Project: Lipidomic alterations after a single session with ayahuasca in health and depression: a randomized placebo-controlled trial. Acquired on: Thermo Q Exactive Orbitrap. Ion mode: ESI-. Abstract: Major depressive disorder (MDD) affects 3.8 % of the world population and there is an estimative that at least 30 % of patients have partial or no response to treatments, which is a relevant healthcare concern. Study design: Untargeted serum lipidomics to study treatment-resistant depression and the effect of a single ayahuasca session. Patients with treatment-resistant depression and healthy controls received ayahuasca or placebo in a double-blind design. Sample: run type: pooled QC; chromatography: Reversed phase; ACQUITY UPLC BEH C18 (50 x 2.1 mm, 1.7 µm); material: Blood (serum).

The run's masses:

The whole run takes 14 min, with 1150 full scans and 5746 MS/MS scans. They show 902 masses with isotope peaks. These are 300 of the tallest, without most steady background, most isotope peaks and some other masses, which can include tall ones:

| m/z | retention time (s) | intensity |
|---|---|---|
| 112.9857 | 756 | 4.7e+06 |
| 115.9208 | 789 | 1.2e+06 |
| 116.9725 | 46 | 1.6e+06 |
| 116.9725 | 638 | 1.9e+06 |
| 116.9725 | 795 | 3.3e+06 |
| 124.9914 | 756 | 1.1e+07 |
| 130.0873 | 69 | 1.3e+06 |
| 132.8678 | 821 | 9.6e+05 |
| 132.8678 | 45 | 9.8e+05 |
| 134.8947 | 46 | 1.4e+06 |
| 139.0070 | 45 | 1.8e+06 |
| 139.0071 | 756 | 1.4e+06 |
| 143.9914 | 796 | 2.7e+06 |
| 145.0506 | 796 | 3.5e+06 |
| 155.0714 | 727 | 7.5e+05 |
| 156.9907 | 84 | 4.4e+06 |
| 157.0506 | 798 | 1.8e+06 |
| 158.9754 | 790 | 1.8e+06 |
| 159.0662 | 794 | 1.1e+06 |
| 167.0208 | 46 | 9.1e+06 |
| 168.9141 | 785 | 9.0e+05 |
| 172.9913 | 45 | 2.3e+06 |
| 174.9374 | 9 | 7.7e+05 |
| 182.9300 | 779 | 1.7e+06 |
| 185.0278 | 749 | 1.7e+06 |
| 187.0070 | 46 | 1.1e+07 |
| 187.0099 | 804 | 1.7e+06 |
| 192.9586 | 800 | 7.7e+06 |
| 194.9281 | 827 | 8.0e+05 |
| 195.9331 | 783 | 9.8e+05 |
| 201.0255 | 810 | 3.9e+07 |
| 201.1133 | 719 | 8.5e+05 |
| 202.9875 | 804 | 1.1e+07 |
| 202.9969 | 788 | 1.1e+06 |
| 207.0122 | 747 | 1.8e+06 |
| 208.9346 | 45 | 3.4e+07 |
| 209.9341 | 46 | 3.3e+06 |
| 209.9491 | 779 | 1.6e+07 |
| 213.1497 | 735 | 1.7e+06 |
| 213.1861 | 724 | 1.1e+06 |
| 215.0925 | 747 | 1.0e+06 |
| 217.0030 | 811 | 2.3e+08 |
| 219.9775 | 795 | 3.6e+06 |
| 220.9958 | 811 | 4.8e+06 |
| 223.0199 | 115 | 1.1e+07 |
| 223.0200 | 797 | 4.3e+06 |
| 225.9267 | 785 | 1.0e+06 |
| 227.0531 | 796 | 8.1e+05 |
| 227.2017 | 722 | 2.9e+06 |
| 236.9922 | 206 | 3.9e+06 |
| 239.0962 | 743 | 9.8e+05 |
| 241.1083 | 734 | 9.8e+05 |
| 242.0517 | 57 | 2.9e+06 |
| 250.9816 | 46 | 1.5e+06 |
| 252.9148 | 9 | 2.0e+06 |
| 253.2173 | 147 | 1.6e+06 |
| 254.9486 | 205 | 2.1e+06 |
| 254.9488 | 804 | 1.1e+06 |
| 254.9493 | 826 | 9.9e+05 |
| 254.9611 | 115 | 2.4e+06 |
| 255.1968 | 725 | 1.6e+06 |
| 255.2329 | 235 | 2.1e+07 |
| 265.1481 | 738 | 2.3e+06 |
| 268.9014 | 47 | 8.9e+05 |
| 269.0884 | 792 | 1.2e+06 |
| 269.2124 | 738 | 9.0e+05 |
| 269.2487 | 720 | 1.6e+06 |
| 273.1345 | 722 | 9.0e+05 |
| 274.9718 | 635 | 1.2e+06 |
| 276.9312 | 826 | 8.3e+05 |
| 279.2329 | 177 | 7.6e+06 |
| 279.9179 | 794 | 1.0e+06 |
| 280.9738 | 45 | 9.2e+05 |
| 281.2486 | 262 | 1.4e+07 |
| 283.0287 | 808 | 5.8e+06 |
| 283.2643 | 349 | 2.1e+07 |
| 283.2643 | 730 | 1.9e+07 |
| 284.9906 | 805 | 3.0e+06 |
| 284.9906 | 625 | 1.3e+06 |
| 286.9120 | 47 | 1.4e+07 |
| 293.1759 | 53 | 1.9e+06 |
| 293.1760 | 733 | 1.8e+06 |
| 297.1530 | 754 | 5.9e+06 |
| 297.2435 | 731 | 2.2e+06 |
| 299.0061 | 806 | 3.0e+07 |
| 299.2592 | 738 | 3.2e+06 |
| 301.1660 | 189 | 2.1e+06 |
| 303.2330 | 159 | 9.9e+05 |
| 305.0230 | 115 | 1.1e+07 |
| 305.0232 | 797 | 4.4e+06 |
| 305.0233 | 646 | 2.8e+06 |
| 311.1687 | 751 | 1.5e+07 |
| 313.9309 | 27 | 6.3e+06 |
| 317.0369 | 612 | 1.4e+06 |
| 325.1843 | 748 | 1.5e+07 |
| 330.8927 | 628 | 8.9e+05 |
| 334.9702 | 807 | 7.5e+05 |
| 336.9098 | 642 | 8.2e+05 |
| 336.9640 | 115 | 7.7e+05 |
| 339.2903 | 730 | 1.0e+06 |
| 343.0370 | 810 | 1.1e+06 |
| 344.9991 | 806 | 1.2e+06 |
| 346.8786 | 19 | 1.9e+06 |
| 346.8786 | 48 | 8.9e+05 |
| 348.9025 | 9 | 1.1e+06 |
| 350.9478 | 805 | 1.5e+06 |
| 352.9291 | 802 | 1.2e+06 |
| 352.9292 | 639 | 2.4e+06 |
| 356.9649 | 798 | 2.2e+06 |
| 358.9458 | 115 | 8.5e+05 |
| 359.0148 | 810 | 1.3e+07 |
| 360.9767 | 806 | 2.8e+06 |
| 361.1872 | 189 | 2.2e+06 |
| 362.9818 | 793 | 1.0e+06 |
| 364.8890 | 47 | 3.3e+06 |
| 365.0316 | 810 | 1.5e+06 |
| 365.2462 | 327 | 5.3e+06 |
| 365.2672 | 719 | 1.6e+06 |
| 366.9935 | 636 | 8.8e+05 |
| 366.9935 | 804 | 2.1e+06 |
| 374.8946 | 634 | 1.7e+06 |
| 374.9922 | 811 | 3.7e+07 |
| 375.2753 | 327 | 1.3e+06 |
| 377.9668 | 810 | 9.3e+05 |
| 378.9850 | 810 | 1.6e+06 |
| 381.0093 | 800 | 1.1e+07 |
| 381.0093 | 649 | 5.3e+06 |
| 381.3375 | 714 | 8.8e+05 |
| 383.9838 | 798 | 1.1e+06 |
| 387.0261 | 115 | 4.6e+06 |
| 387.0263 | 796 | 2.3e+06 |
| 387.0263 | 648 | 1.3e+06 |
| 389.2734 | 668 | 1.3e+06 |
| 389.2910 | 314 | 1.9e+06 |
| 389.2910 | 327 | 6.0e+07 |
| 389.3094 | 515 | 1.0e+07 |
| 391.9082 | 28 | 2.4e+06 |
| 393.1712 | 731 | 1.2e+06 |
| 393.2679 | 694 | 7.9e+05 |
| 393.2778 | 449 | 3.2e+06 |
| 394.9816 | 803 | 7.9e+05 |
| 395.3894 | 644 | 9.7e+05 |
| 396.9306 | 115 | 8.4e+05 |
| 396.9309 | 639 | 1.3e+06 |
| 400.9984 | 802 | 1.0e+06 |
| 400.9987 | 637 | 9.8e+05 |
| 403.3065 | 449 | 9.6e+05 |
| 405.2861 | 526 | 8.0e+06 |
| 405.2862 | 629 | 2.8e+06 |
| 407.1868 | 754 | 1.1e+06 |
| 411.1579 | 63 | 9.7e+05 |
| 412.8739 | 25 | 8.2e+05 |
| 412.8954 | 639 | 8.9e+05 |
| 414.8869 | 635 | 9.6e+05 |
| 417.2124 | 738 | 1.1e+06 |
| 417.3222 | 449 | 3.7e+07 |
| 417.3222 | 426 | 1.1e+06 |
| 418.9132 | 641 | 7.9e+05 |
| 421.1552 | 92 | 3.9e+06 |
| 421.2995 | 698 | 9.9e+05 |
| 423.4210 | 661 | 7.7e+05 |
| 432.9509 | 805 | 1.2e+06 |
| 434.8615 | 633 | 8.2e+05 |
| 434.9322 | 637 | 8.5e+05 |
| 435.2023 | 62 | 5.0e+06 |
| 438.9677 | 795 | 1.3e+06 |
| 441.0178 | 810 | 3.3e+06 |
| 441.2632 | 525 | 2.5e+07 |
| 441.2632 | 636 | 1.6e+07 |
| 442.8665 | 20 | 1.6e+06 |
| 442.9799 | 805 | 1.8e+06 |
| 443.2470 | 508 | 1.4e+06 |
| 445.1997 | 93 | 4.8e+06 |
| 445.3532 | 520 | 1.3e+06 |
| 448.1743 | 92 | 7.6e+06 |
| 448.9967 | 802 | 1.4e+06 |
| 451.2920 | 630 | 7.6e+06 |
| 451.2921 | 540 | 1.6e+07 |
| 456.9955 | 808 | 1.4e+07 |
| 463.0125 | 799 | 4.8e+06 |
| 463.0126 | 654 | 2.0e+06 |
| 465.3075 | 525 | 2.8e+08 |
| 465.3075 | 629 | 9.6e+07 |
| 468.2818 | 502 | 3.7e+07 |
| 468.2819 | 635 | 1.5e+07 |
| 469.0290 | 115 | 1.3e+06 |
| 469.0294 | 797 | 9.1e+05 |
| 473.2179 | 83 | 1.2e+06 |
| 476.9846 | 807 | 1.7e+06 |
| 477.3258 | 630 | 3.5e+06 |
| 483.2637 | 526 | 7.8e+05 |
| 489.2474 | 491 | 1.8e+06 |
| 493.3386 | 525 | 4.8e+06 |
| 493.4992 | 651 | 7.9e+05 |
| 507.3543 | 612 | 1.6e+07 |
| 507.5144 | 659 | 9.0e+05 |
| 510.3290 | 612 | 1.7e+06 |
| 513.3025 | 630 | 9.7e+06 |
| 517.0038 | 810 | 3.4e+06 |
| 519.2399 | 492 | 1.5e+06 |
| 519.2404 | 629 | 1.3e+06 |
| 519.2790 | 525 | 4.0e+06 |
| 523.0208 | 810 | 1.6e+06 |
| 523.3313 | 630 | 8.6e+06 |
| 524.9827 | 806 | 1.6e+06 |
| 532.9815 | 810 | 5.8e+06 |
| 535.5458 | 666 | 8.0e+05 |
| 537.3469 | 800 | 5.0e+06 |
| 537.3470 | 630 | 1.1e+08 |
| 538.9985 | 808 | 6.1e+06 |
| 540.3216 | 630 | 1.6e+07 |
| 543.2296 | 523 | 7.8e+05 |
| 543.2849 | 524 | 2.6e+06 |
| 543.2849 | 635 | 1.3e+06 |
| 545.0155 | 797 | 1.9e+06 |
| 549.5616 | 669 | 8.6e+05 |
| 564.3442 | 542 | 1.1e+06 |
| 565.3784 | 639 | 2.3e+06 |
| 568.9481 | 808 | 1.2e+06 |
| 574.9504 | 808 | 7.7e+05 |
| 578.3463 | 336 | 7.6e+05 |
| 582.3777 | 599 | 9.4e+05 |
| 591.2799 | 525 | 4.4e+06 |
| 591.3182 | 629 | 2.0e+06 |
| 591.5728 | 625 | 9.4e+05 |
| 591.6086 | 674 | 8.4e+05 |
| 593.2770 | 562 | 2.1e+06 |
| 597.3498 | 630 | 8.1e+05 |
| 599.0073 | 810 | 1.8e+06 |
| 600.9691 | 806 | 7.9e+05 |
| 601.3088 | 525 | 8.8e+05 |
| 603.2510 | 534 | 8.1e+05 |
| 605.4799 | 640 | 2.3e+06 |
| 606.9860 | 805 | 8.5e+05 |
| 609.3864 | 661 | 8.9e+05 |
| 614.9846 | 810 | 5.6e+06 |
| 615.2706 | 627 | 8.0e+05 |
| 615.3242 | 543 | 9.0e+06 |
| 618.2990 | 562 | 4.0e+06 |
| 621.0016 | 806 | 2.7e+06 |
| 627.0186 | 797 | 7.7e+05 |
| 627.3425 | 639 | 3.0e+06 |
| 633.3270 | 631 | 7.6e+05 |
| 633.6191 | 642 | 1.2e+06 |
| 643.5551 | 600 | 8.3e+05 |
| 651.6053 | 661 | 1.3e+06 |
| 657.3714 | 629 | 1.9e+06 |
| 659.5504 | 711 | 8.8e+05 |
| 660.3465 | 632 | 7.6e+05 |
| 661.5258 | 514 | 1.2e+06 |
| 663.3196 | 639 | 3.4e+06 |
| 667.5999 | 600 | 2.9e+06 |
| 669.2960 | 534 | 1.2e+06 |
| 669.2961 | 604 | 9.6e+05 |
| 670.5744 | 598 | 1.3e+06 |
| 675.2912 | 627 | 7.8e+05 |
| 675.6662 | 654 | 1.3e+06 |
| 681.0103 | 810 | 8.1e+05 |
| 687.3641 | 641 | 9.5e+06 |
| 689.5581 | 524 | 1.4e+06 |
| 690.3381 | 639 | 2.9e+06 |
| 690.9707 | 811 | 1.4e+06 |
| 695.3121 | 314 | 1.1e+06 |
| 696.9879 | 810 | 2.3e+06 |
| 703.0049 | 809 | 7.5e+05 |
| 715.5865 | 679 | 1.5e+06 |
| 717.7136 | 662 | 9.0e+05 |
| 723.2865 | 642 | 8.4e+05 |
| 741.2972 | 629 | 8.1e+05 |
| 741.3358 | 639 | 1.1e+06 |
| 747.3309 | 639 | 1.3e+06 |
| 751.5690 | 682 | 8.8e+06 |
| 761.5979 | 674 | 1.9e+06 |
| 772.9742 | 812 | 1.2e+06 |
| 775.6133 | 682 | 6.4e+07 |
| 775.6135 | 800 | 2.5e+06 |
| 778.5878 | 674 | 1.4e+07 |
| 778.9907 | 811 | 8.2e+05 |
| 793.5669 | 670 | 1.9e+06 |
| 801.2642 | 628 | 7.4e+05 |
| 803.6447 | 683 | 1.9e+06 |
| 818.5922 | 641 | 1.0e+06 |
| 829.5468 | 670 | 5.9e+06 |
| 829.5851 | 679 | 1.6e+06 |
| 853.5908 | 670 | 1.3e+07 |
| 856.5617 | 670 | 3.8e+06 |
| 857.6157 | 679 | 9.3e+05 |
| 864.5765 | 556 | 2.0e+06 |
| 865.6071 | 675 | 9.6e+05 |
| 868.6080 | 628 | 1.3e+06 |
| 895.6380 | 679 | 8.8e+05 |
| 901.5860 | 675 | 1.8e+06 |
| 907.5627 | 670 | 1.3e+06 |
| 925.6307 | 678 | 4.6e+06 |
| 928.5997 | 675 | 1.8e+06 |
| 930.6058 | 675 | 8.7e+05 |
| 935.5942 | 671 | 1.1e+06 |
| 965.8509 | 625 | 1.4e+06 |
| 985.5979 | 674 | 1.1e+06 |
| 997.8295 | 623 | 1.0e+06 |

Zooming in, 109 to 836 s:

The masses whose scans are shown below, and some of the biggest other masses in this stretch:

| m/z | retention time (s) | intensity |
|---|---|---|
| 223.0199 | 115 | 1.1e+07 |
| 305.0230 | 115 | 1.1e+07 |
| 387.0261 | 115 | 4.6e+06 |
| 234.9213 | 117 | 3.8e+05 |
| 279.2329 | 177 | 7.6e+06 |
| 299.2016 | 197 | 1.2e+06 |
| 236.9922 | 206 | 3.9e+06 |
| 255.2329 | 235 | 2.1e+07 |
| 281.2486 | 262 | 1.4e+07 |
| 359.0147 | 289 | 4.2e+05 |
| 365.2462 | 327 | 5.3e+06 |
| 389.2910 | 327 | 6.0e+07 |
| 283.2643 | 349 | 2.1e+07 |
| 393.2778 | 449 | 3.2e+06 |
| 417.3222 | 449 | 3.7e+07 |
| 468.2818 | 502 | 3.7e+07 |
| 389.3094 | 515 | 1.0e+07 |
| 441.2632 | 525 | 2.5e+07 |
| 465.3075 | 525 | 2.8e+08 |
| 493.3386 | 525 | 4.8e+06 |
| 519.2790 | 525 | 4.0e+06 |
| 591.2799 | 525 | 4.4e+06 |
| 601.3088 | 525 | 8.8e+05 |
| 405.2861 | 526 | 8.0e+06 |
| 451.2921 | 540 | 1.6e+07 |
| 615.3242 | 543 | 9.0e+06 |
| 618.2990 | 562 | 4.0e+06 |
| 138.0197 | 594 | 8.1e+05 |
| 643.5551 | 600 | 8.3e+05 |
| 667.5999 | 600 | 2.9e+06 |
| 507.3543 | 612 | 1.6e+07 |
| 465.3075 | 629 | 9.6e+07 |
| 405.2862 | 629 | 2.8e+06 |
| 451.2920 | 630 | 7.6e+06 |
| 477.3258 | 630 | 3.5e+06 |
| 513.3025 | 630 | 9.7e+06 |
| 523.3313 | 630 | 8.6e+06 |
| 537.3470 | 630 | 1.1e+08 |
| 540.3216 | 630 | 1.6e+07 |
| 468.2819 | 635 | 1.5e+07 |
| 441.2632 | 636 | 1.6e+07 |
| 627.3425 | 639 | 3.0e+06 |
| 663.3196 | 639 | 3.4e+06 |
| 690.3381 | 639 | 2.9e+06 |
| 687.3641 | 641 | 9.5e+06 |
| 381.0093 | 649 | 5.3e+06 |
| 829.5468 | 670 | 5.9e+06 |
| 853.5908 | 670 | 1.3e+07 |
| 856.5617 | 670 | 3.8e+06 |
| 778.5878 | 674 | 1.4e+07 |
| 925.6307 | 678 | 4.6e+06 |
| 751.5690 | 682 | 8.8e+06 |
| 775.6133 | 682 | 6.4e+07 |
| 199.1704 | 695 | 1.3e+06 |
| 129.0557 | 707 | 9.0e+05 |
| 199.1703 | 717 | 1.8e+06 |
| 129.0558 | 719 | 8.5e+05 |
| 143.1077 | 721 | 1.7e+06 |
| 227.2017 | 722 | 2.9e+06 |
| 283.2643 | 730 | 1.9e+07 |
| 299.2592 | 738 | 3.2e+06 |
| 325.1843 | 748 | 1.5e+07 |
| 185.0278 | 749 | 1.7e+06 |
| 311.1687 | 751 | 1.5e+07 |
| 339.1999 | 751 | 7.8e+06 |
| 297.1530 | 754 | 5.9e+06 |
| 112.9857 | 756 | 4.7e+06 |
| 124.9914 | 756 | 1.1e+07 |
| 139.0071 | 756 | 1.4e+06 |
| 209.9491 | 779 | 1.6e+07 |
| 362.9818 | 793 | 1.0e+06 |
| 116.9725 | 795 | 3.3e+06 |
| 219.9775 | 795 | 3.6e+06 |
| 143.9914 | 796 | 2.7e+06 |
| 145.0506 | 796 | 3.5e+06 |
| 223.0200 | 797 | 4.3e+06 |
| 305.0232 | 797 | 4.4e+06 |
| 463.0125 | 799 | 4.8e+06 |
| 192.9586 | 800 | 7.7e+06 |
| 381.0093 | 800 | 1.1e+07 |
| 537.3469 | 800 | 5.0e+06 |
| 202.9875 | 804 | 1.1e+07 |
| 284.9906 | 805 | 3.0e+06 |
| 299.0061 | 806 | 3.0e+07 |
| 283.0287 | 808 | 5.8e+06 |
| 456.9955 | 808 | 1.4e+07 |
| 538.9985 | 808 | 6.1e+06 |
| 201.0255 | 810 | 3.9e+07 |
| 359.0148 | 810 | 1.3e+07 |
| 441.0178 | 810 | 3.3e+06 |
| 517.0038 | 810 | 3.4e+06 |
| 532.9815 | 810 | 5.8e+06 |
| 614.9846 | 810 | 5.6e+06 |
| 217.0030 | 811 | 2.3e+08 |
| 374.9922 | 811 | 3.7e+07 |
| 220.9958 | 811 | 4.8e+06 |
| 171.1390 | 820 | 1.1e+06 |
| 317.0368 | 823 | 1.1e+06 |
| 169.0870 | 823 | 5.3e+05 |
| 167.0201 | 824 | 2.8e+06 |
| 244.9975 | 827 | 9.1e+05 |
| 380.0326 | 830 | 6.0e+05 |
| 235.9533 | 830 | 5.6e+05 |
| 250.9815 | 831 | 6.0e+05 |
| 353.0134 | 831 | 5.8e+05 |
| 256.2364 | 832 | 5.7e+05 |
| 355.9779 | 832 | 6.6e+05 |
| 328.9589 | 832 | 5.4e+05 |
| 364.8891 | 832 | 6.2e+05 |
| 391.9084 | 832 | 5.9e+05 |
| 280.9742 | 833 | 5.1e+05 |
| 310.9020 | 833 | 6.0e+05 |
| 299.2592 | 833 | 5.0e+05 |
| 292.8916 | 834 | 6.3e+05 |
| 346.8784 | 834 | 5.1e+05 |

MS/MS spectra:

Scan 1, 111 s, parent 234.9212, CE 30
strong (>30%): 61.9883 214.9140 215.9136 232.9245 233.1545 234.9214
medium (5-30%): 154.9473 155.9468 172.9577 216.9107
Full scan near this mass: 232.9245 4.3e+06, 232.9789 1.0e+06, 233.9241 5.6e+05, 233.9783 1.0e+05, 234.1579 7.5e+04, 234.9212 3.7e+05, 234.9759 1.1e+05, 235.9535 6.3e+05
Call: Reads as inorganic or metal-containing ion. (p = 0.80)

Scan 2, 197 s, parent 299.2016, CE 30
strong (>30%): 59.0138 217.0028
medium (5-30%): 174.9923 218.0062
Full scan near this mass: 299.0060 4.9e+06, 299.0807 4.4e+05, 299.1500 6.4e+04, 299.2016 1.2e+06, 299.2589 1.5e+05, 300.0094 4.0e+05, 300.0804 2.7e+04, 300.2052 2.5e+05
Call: Ion C20H27O2-, likely [M-H]- of C20H28O2; structure open. Much of the strong signal is not assigned to this ion. The spectrum may be mixed.

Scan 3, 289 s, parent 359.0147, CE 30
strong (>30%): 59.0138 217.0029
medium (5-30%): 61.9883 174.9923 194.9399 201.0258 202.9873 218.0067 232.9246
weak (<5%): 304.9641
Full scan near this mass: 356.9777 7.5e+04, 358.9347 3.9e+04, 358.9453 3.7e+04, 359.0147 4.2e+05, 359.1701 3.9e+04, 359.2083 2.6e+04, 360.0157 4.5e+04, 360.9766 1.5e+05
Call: Small ions: 59.0138 C2H3O2-.

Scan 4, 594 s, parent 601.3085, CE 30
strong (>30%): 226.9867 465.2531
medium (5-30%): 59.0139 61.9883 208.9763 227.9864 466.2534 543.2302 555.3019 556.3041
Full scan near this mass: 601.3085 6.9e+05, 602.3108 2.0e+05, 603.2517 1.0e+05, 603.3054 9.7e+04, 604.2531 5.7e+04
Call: Losses from the precursor: CH2O2 to 555.3019. Small ions: 59.0139 C2H3O2-.

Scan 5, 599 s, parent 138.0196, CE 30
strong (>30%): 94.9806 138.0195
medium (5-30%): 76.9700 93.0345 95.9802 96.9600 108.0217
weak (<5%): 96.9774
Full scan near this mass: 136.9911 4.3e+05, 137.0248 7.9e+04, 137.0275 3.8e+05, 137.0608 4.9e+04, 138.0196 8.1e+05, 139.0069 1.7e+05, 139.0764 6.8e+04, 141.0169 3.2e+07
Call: Ion formula C6H4NO3-; adduct and structure open. Much of the strong signal is not assigned to this ion.

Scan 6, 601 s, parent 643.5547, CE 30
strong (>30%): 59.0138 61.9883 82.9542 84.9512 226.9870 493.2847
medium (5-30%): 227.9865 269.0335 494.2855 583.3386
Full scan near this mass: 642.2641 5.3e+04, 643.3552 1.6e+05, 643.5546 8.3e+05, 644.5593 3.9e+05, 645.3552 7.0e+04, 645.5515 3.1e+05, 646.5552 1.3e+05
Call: Small ions: 59.0138 C2H3O2-.

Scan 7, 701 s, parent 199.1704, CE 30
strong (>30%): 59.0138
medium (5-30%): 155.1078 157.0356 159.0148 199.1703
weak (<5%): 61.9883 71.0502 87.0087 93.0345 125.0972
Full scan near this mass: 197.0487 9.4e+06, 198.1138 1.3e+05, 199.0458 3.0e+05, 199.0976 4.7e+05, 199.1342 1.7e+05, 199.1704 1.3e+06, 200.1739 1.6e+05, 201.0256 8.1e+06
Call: Ion C12H23O2-, likely [M-H]- of C12H24O2; structure open. (p = 0.99).
Possible structures for C12H24O2 [M-H]- (probability):
- 0.30 Decyl acetate, CCCCCCCCCCOC(C)=O
- 0.05 Methyl undecanoate, CCCCCCCCCCC(=O)OC
- 0.04 Ethyl decanoate, CCCCCCCCCC(=O)OCC
- 0.03 Octyl isobutyrate, CCCCCCCCOC(=O)C(C)C
- 0.58 something else
Assigned peaks:
- 59.0138 C2H3O2-
- 155.1078 C9H15O2- loss of C3H8
- 199.1703 precursor

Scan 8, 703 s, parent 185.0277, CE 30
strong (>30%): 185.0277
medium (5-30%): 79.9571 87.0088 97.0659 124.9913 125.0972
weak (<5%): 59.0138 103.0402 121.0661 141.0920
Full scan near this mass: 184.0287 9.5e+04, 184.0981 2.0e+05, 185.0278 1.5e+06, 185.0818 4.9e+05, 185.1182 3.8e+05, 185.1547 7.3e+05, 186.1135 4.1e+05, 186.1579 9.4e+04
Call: Ion C8H9O3S-, likely [M-H]- of C8H10O3S; structure open. (p = 0.96).
Possible structures for C8H10O3S [M-H]- (probability):
- 0.10 4-ethylphenylsulfonic acid, CCc1ccc(S(=O)(=O)O)cc1
- 0.04 2,4-Dimethylbenzenesulfonic acid, Cc1ccc(S(=O)(=O)O)c(C)c1
- 0.86 something else
Assigned peaks:
- 59.0138 C2H3O2-
- 87.0088 C3H3O3- loss of C5H6S
- 97.0659 C6H9O- loss of C2O2S
- 103.0402 C4H7O3- loss of C4H2S
- 121.0661 C8H9O- loss of O2S
- 185.0277 precursor

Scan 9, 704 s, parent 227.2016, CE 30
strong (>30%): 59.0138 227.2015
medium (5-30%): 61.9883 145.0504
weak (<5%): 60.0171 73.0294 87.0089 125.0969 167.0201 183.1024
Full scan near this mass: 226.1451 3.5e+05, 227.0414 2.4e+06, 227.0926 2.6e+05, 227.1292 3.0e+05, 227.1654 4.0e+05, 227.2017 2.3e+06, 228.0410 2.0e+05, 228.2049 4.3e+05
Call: Ion formula C14H27O2-; adduct and structure open. (p = 1.00). Likely class: Fatty Acyls. Possibly formed in the source.
Assigned peaks:
- 59.0138 C2H3O2-
- 227.2015 precursor

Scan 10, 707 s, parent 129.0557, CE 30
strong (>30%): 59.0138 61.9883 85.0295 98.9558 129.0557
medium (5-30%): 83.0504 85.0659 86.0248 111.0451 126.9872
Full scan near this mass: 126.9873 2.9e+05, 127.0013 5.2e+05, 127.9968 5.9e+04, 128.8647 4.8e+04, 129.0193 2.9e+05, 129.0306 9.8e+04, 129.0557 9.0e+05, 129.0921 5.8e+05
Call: Ion formula C6H9O3-; adduct and structure open. (p = 0.99).
Assigned peaks:
- 59.0138 C2H3O2- loss of C4H6O
- 83.0504 C5H7O- loss of CH2O2
- 85.0295 C4H5O2- loss of C2H4O
- 85.0659 C5H9O- loss of CO2
- 111.0451 C6H7O2- loss of H2O
- 129.0557 precursor

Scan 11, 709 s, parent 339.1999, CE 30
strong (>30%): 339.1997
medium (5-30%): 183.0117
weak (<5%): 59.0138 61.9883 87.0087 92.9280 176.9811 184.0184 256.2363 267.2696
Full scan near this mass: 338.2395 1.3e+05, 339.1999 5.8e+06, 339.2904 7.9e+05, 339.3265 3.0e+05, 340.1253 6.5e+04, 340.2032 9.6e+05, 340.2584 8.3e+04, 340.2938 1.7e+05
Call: Ion formula C19H31O3S-; adduct and structure open. (p = 0.95).
Assigned peaks:
- 59.0138 C2H3O2-
- 87.0087 C3H3O3-
- 183.0117 C8H7O3S-
- 339.1997 precursor

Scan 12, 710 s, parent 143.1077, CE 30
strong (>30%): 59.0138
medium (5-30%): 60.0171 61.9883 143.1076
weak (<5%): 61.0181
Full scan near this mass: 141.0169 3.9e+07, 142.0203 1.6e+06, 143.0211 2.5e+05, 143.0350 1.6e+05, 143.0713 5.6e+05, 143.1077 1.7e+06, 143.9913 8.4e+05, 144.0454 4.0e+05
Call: Ion formula C8H15O2-; adduct and structure open. (p = 0.99).
Assigned peaks:
- 59.0138 C2H3O2- loss of C6H12
- 143.1076 precursor

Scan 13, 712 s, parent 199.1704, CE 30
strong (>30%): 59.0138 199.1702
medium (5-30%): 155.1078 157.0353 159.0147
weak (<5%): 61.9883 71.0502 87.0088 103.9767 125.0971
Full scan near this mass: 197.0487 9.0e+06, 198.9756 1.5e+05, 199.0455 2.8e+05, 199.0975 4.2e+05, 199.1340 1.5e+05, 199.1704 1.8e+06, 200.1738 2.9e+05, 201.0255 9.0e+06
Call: Ion C12H23O2-, likely [M-H]- of C12H24O2; structure open. (p = 0.99).
Possible structures for C12H24O2 [M-H]- (probability):
- 0.30 Decyl acetate, CCCCCCCCCCOC(C)=O
- 0.05 Methyl undecanoate, CCCCCCCCCCC(=O)OC
- 0.04 Ethyl decanoate, CCCCCCCCCC(=O)OCC
- 0.03 Octyl isobutyrate, CCCCCCCCOC(=O)C(C)C
- 0.58 something else
Assigned peaks:
- 59.0138 C2H3O2-
- 155.1078 C9H15O2- loss of C3H8
- 199.1702 precursor

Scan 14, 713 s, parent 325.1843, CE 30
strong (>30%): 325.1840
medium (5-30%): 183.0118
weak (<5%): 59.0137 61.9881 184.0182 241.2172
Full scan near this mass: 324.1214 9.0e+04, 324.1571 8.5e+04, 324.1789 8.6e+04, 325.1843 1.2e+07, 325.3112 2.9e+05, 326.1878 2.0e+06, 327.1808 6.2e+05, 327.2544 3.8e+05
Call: Ion C18H29O3S-, likely [M-H]- of C18H30O3S; structure open. (p = 0.99).
Possible structures for C18H30O3S [M-H]- (probability):
- 0.17 4-dodecan-3-ylbenzenesulfonic acid, CCCCCCCCCC(CC)c1ccc(S(=O)(=O)O)cc1
- 0.11 4-dodecan-2-ylbenzenesulfonic acid, CCCCCCCCCCC(C)c1ccc(S(=O)(=O)O)cc1
- 0.11 Dodecylbenzenesulfonic acid, CCCCCCCCCCCCc1ccc(S(=O)(=O)O)cc1
- 0.04 4-dodecan-4-ylbenzenesulfonic acid, CCCCCCCCC(CCC)c1ccc(S(=O)(=O)O)cc1
- 0.03 4-dodecan-5-ylbenzenesulfonic acid, CCCCCCCC(CCCC)c1ccc(S(=O)(=O)O)cc1
- 0.54 something else
Assigned peaks:
- 59.0137 C2H3O2-
- 183.0118 C8H7O3S-
- 325.1840 precursor

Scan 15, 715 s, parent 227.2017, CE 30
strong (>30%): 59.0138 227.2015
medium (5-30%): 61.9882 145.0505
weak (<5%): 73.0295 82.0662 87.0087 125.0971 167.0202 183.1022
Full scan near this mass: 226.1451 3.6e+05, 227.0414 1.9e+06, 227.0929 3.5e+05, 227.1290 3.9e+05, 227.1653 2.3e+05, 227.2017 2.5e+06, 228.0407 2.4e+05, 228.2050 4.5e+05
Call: Ion C14H27O2-, likely [M-H]- of C14H28O2; structure open. (p = 0.93).
Possible structures for C14H28O2 [M-H]- (probability):
- 0.45 Dodecyl acetate, CCCCCCCCCCCCOC(C)=O
- 0.55 something else
Assigned peaks:
- 59.0138 C2H3O2-
- 227.2015 precursor

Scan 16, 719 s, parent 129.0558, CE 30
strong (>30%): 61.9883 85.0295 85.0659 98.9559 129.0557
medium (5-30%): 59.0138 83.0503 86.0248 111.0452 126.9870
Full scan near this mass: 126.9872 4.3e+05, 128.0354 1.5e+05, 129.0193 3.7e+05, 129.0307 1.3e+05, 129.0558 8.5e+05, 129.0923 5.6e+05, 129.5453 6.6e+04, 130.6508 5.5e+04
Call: Ion formula C6H9O3-; adduct and structure open. (p = 0.99).
Assigned peaks:
- 59.0138 C2H3O2- loss of C4H6O
- 83.0503 C5H7O- loss of CH2O2
- 85.0295 C4H5O2- loss of C2H4O
- 85.0659 C5H9O- loss of CO2
- 111.0452 C6H7O2- loss of H2O
- 129.0557 precursor

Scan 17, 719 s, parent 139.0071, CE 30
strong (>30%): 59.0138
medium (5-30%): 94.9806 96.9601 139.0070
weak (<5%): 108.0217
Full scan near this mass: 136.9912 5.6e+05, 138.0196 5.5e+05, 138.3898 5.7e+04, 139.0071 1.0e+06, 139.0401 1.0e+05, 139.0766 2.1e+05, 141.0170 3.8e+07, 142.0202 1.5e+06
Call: Ion C3H7O4S-, likely [M-H]- of C3H8O4S; structure open. (p = 0.90).
Assigned peaks:
- 59.0138 C2H3O2- loss of CH4O2S
- 94.9806 CH3O3S- loss of C2H4O
- 96.9601 HO4S- loss of C3H6
- 139.0070 precursor

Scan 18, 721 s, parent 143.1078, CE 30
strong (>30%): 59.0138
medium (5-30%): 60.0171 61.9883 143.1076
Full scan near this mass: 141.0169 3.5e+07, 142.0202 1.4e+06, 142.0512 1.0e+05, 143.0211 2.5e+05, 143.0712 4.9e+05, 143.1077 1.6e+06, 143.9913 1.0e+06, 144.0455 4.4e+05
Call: Ion formula C8H15O2-; adduct and structure open. (p = 0.99).
Assigned peaks:
- 59.0138 C2H3O2- loss of C6H12
- 143.1076 precursor

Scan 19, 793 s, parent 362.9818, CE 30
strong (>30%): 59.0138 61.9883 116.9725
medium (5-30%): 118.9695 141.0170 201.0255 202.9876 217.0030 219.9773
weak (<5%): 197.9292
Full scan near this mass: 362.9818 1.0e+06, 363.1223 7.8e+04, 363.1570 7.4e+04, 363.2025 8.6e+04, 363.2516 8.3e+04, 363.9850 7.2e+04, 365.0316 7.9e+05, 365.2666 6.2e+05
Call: Probably not a sample metabolite as such: salt cluster ion, C8H12O8ClNa4-. (p = 0.83)

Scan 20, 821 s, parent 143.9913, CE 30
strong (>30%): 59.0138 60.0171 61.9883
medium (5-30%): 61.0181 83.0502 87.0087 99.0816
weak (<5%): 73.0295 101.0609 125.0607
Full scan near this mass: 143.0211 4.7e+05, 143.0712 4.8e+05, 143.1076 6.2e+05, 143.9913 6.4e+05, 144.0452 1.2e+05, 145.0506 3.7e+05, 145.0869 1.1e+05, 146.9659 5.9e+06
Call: Probably not a sample metabolite as such: salt cluster ion, C2H3NO5Na-. (p = 0.97)

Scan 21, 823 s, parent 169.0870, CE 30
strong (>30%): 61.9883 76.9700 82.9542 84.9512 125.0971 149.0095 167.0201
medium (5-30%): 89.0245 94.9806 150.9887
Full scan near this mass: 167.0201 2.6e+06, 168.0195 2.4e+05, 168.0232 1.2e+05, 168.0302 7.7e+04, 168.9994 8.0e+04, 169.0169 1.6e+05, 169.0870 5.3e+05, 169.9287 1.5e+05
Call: Tentative composition C9H13O3-. Much of the strong signal is not assigned to this ion.

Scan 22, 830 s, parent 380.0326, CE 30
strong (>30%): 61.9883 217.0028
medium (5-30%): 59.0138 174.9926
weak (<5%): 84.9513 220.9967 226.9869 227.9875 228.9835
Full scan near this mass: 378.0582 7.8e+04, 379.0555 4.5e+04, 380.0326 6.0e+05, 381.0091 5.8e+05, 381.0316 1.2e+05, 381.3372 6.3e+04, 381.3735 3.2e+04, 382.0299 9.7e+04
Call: Small ions: 59.0138 C2H3O2-. Formula candidates: C16H9F3N3O3S-, score 0.85; C12H15ClN3O7S-, score 0.11.

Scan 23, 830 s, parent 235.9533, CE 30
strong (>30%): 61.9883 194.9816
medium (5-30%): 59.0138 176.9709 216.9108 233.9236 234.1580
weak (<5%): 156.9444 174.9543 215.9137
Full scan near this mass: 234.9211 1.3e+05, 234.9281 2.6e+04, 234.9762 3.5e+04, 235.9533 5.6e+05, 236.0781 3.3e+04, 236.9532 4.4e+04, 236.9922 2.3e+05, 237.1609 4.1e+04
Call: Reads as inorganic or metal-containing ion. (p = 0.80)

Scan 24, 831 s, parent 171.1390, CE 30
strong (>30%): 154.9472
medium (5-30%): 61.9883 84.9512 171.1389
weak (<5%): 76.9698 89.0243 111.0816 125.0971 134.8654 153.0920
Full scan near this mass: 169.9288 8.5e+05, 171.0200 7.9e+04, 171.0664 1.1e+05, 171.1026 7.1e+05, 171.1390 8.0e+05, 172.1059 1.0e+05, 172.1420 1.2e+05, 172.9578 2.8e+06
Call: Ion formula C10H19O2-; adduct and structure open. Much of the strong signal is not assigned to this ion. The spectrum may be mixed.

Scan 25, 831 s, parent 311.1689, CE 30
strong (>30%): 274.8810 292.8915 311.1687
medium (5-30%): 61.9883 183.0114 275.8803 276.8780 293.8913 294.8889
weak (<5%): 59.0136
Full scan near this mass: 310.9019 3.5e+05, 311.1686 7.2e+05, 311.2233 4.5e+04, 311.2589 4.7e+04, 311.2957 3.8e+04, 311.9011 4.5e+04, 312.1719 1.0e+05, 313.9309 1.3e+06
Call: Tentative composition C17H27O3S-. Much of the strong signal is not assigned to this ion.

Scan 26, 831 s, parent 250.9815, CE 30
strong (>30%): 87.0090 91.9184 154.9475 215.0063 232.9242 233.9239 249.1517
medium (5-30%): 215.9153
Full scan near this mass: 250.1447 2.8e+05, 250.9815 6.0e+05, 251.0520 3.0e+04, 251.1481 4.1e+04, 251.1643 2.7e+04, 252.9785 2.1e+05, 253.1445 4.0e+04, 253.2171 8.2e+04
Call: Reads as inorganic or metal-containing ion. A better scan would help confirm this. (p = 0.78)

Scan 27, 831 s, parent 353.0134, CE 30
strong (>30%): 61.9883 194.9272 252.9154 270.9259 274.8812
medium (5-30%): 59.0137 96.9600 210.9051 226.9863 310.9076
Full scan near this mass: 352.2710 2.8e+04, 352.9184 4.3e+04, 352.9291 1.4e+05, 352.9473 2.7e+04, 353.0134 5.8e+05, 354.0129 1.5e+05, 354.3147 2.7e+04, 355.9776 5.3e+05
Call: Reads as inorganic or metal-containing ion. (p = 0.80)

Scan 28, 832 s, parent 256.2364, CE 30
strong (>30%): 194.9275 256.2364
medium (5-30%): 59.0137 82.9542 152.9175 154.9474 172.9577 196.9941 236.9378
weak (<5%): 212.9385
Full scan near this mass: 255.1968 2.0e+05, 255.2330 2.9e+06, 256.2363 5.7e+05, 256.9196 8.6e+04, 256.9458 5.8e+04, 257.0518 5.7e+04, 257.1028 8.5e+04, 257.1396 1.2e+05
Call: Ion formula C16H31O2-; adduct and structure open. The selected precursor is its M+1 isotope peak.

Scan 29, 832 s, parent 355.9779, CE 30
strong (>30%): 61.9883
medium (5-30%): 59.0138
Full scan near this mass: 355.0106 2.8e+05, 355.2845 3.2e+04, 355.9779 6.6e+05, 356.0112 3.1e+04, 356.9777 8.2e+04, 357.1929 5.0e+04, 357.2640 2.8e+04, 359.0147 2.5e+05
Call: Small ions: 59.0138 C2H3O2-. Formula candidates: C14H5ClF2NO6-, score 0.71.

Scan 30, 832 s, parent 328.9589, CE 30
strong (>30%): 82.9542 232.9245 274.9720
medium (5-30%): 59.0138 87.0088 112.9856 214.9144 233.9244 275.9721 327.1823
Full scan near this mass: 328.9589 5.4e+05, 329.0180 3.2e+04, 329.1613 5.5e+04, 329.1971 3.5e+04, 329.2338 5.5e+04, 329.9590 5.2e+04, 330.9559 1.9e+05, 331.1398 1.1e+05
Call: Reads as inorganic or metal-containing ion. (p = 0.80)

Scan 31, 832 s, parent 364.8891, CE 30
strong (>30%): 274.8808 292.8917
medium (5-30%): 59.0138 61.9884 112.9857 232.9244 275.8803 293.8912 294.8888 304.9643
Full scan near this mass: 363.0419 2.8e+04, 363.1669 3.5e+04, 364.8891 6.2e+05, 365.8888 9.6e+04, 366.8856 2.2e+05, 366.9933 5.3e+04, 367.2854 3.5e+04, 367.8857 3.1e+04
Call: Reads as inorganic or metal-containing ion. (p = 0.80)

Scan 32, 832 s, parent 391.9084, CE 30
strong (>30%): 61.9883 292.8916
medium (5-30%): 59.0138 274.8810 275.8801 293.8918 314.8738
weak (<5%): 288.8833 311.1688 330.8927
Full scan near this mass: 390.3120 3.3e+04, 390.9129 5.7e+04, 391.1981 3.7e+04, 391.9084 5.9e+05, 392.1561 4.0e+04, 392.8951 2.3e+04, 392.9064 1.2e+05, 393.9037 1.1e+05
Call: Reads as inorganic or metal-containing ion. (p = 0.80)

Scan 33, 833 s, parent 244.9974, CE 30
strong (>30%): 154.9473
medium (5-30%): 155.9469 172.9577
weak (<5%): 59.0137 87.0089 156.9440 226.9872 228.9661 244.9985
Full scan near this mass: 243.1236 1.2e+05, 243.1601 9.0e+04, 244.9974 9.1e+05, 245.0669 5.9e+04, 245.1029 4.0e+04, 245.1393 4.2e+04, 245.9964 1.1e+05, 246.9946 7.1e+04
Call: Reads as inorganic or metal-containing ion. (p = 0.80)

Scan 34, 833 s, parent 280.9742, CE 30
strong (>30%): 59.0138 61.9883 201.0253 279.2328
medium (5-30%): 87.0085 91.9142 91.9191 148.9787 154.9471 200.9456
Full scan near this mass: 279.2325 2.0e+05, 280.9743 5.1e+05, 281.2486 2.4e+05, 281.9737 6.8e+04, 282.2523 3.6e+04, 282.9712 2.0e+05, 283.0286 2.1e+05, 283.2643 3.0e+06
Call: Small ions: 59.0138 C2H3O2-.

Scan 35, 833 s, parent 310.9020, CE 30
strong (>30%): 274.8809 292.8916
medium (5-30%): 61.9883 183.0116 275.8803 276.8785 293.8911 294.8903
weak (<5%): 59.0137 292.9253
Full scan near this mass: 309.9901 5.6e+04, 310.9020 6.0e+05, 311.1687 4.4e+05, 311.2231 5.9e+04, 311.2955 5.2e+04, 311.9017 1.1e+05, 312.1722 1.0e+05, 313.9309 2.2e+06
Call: Reads as inorganic or metal-containing ion. (p = 0.80) The spectrum may be mixed.

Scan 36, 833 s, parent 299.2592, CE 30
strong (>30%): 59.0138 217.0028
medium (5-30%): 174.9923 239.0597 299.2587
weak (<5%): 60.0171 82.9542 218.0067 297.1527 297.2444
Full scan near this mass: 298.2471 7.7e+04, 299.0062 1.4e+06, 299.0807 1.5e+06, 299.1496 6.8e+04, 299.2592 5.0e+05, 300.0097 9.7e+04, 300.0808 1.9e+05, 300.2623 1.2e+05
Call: Tentative composition C18H35O3-. (p = 0.62) The spectrum may be mixed.
Possible structures for C18H36O3 [M-H]- (probability):
- 0.32 3-hydroxyoctadecanoate, CCCCCCCCCCCCCCCC(O)CC(=O)O
- 0.68 something else
Assigned peaks:
- 59.0138 C2H3O2-
- 299.2587 precursor

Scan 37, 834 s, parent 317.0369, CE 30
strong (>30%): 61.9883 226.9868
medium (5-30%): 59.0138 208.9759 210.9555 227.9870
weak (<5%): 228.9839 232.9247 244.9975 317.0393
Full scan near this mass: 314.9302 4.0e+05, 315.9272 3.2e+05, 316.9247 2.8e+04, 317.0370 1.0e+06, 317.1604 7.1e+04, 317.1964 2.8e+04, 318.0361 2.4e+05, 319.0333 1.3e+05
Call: Reads as inorganic or metal-containing ion. (p = 0.80)

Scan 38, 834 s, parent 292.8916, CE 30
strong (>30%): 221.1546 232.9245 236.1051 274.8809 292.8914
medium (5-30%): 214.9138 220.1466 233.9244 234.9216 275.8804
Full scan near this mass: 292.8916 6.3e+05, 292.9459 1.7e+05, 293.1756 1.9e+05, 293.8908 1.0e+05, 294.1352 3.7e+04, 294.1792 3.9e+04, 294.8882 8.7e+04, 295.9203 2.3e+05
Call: Reads as inorganic or metal-containing ion. (p = 0.80)

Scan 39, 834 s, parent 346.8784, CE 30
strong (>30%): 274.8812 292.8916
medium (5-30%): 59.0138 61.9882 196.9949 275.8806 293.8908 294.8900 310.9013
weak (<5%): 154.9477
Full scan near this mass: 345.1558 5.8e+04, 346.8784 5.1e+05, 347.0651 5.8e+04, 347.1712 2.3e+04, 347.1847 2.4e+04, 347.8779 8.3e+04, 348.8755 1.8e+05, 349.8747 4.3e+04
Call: Reads as inorganic or metal-containing ion. (p = 0.80)

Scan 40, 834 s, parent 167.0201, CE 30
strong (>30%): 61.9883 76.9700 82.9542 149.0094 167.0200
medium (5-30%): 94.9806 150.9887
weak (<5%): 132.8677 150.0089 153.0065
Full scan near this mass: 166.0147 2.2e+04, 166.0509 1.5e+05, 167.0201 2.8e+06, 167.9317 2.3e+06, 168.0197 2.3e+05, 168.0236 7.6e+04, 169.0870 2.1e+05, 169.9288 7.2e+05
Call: Probably not a sample metabolite as such: magnesium adduct ion, MgC3H10NO3Cl-. (p = 0.72)

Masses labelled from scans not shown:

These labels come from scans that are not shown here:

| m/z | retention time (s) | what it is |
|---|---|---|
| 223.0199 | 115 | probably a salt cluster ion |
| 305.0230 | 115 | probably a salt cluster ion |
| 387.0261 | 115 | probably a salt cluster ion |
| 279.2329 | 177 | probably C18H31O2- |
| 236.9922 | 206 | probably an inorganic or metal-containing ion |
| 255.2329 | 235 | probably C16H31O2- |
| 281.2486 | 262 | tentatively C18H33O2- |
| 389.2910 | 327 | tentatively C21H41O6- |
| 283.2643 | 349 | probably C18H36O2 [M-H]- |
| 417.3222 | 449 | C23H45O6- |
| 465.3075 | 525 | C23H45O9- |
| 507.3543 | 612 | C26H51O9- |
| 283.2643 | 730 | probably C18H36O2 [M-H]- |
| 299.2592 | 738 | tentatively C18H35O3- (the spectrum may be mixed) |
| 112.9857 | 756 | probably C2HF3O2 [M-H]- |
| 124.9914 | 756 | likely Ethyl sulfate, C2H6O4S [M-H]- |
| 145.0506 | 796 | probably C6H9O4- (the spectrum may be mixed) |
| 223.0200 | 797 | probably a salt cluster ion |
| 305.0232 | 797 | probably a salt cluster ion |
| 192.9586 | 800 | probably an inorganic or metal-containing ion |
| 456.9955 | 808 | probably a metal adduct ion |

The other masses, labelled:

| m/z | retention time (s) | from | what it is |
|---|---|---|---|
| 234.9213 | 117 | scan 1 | probably an inorganic or metal-containing ion |
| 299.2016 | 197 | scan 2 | probably C20H28O2 [M-H]- (the spectrum may be mixed) |
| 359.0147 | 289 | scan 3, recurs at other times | unlabelled (perhaps background, or a peak's tail) |
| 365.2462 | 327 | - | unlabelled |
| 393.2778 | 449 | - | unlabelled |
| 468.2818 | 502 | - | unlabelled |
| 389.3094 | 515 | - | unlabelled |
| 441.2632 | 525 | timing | probably [M+Cl]- of the molecule that gives 465.3075 (C21H42O7) |
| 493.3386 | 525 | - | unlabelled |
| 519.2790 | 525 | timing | probably [M+CF3COO]- of the molecule that gives 465.3075 (C21H42O7) |
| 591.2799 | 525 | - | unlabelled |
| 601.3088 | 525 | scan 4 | unlabelled |
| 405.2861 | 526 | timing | probably [M-H]- of the molecule that gives 465.3075 (C21H42O7) |
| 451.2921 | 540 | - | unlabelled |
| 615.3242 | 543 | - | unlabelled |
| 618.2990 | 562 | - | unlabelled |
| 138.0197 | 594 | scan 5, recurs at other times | probably C6H4NO3- (the spectrum may be mixed) (perhaps background, or a peak's tail) |
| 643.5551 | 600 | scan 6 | unlabelled |
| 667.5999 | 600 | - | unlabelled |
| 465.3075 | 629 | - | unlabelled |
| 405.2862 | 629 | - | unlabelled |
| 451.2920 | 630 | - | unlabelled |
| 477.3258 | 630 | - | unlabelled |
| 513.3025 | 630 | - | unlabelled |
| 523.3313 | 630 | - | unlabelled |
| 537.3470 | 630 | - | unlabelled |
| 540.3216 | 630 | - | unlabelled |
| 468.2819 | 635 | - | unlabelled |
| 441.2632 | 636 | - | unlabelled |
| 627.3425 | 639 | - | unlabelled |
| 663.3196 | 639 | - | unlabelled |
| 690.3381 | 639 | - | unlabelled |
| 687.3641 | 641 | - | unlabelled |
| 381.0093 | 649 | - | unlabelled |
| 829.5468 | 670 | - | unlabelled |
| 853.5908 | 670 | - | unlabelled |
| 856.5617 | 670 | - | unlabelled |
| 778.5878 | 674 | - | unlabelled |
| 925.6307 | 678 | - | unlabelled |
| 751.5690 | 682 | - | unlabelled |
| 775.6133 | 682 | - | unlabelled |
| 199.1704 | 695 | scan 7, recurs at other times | probably C12H24O2 [M-H]- (perhaps background, or a peak's tail) |
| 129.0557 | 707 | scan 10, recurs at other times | C6H9O3- (perhaps background, or a peak's tail) |
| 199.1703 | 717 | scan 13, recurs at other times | probably C12H24O2 [M-H]- (perhaps background, or a peak's tail) |
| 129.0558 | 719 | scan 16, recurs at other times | C6H9O3- (perhaps background, or a peak's tail) |
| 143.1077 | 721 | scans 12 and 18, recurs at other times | C8H15O2- (perhaps background, or a peak's tail) |
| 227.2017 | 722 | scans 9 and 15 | probably C14H28O2 [M-H]- |
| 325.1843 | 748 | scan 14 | probably C18H30O3S [M-H]- |
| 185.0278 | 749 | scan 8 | probably C8H10O3S [M-H]- |
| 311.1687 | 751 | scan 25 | tentatively C17H27O3S- (the spectrum may be mixed) |
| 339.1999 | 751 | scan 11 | C19H31O3S- |
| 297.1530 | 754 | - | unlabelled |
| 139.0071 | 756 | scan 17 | probably C3H8O4S [M-H]- |
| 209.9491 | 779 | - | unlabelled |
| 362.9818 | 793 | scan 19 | probably a salt cluster ion |
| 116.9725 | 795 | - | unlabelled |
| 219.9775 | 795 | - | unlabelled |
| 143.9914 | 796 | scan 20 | probably a salt cluster ion |
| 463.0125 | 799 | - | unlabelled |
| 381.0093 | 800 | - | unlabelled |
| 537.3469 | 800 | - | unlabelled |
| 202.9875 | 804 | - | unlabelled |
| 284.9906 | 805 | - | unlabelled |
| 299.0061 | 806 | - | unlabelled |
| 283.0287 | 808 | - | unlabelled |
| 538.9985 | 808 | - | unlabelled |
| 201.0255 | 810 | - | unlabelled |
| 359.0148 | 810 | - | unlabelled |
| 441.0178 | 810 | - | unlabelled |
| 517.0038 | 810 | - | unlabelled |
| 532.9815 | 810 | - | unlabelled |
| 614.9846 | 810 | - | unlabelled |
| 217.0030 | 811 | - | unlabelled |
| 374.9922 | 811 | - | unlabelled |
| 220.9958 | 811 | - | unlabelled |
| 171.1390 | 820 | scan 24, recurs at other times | probably C10H19O2- (the spectrum may be mixed) (perhaps background, or a peak's tail) |
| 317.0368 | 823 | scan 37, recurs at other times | probably an inorganic or metal-containing ion (perhaps background, or a peak's tail) |
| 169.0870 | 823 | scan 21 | tentatively C9H13O3- (the spectrum may be mixed) |
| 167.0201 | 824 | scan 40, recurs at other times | probably a magnesium adduct ion (perhaps background, or a peak's tail) |
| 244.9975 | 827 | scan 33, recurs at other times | probably an inorganic or metal-containing ion (perhaps background, or a peak's tail) |
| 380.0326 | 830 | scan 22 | unlabelled |
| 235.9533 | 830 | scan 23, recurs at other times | probably an inorganic or metal-containing ion (perhaps background, or a peak's tail) |
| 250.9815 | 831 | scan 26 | probably an inorganic or metal-containing ion |
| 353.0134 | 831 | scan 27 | probably an inorganic or metal-containing ion |
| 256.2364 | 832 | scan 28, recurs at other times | perhaps an isotope peak of C16H31O2- (perhaps background, or a peak's tail) |
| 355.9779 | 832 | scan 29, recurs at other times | unlabelled (perhaps background, or a peak's tail) |
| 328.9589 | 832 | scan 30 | probably an inorganic or metal-containing ion |
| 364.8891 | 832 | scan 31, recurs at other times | probably an inorganic or metal-containing ion (perhaps background, or a peak's tail) |
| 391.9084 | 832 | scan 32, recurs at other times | probably an inorganic or metal-containing ion (perhaps background, or a peak's tail) |
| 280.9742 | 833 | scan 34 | unlabelled |
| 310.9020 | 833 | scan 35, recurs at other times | probably an inorganic or metal-containing ion (perhaps background, or a peak's tail) |
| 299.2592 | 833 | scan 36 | tentatively C18H35O3- (the spectrum may be mixed) |
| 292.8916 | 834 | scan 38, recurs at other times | probably an inorganic or metal-containing ion (perhaps background, or a peak's tail) |
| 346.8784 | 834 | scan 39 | probably an inorganic or metal-containing ion |

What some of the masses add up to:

- At 525 s, 4 masses probably come from one molecule, C21H42O7: 465.3075 [M+CH3COO]-, 405.2861 [M-H]-, 441.2632 [M+Cl]- and 519.2790 [M+CF3COO]-.